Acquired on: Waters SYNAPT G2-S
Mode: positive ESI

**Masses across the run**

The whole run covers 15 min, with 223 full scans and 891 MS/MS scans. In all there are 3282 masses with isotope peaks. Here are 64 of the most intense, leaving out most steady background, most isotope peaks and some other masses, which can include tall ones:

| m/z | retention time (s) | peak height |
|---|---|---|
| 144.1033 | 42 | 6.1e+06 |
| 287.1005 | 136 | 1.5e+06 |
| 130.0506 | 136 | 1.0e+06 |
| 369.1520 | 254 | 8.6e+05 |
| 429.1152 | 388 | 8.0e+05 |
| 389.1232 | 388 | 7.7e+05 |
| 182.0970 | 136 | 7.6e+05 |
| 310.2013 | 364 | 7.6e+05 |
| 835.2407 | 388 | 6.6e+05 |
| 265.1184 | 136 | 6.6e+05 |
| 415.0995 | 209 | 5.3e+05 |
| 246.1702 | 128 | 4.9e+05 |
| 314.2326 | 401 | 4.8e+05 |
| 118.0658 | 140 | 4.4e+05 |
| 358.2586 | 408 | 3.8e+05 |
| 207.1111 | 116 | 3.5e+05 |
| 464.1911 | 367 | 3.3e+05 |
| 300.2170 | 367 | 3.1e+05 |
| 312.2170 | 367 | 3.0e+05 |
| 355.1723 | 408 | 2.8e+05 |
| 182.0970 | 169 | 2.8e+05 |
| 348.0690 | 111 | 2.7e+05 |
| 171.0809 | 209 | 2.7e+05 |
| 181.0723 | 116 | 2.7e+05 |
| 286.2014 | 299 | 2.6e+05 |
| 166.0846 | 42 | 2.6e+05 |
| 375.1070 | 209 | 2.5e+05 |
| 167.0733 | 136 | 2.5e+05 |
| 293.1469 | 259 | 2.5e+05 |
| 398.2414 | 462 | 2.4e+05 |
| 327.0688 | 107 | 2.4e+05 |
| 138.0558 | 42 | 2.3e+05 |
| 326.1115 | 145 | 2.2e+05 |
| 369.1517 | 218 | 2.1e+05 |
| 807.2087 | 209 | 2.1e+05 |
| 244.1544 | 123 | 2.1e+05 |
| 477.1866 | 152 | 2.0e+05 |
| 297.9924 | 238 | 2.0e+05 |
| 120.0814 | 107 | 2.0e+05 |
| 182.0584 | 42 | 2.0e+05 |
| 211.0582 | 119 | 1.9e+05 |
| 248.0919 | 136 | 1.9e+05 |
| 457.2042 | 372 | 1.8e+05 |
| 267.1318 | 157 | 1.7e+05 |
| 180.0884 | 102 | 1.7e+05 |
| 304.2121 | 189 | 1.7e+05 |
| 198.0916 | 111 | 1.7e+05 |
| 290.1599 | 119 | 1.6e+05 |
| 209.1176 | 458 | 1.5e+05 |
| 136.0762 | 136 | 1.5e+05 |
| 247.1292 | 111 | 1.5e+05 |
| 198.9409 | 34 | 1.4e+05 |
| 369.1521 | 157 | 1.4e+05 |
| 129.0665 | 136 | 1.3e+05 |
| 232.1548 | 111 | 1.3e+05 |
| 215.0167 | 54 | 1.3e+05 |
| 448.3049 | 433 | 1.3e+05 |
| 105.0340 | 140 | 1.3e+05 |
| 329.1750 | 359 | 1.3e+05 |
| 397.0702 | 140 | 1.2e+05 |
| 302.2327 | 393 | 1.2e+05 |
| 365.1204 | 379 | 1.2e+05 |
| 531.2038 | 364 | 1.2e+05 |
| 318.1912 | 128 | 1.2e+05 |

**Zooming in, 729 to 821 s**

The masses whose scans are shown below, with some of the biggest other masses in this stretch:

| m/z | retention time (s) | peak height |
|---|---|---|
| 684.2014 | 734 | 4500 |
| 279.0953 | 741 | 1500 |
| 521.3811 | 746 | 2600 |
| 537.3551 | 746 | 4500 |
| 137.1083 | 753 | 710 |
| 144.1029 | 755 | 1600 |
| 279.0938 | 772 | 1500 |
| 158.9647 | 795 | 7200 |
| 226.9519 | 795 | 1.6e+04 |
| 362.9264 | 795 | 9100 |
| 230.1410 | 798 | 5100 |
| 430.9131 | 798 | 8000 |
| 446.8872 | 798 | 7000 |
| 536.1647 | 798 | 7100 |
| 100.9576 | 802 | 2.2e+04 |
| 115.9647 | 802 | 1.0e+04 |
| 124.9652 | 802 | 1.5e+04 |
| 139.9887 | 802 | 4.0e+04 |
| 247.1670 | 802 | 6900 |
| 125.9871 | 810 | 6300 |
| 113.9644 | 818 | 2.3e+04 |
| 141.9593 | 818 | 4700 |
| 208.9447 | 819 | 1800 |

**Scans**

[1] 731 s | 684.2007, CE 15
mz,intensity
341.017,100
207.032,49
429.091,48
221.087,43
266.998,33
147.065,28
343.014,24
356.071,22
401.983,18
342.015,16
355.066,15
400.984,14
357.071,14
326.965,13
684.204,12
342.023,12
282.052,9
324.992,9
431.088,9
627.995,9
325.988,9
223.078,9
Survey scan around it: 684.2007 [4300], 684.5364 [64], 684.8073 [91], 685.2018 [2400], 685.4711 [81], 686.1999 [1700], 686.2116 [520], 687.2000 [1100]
Reads as siloxane background ion.

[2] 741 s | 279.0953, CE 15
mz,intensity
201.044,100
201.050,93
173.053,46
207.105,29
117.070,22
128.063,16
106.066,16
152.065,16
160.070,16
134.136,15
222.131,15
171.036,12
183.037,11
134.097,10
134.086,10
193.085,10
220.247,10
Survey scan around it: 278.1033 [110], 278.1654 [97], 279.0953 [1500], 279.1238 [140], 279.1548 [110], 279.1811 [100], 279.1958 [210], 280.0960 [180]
Ion formula probably C18H16OP+.

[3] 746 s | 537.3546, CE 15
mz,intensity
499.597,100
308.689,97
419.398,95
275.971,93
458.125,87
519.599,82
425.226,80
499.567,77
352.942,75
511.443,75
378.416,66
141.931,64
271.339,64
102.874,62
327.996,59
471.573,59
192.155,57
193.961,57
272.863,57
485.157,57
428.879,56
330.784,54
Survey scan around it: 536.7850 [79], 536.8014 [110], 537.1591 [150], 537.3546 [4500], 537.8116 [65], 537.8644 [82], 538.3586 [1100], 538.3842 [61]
Ion formula probably C29H54KO6+. Another ion of the same compound would help confirm this. Much of the strong signal is not assigned to this ion.

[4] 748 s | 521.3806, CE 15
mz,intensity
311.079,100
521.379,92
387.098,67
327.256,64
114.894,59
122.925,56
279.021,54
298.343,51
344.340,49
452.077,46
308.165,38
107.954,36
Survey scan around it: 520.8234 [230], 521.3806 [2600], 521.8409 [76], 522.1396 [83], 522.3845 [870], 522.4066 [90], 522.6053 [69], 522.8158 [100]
Ion formula probably C29H54NaO6+. This scan alone may not settle the call. Much of the strong signal is not assigned to this ion.

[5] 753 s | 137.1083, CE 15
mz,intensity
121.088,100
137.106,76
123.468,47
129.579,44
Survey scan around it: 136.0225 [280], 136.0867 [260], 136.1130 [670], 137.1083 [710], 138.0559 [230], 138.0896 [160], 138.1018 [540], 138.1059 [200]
C8H13N2+; most likely C8H12N2 as [M+H]+. No structure assigned. This scan alone may not settle the call. The spectrum may be mixed.
Ranked candidates for C8H12N2 [M+H]+: 0.22 (3,5-dimethylphenyl)hydrazine, Cc1cc(C)cc(NN)c1 | 0.08 2-propylidenepyridin-1-amine, CCC=C1C=CC=CN1N | 0.03 (3-methylcyclohepta-1,4,6-trien-1-yl)hydrazine, CC1C=CC=CC(NN)=C1 | 0.67 something else

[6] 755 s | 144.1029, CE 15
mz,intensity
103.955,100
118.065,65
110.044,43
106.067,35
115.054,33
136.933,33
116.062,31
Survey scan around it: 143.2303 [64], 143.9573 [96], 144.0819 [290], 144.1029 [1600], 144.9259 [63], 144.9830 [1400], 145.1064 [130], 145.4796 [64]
Composition C7H14NO2+; not identified further. This scan alone may not settle the call. Much of the strong signal is not assigned to this ion.

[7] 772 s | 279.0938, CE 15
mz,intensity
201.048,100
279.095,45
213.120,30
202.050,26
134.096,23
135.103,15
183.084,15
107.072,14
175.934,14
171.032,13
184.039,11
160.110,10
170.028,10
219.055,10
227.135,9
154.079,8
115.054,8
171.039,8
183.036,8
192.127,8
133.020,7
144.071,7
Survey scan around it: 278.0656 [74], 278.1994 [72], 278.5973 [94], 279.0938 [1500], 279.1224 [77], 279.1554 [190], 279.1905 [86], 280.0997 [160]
Composition C18H16OP+; not identified further. Much of the strong signal is not assigned to this ion.

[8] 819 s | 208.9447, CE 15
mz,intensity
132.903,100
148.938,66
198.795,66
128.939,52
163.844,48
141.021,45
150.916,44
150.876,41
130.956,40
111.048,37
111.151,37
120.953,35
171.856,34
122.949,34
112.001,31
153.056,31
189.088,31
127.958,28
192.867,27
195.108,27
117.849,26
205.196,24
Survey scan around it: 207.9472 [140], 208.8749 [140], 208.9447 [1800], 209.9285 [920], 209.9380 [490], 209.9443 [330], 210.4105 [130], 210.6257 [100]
Reads as inorganic or metal-containing ion. This scan alone may not settle the call.

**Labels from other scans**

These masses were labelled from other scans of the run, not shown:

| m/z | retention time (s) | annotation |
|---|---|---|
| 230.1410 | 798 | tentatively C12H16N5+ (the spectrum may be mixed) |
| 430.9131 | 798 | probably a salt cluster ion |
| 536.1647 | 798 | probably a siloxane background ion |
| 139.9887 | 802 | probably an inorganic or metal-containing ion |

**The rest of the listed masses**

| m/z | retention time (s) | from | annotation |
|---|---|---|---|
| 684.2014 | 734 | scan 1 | probably a siloxane background ion |
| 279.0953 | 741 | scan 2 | tentatively C18H16OP+ |
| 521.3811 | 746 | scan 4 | tentatively C29H54NaO6+ (the spectrum may be mixed) |
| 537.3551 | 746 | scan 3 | tentatively C29H54KO6+ (the spectrum may be mixed) |
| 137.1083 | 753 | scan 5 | probably C8H12N2 [M+H]+ (the spectrum may be mixed) |
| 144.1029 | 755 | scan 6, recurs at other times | probably C7H14NO2+ (the spectrum may be mixed) (perhaps background, or a peak's tail) |
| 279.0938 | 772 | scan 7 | probably C18H16OP+ (the spectrum may be mixed) |
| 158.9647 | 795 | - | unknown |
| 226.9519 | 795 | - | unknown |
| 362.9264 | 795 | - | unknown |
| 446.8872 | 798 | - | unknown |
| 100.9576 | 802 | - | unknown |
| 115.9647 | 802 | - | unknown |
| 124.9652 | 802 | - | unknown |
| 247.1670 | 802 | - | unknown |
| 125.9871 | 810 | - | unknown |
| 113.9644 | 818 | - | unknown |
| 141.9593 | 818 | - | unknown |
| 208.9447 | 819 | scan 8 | probably an inorganic or metal-containing ion |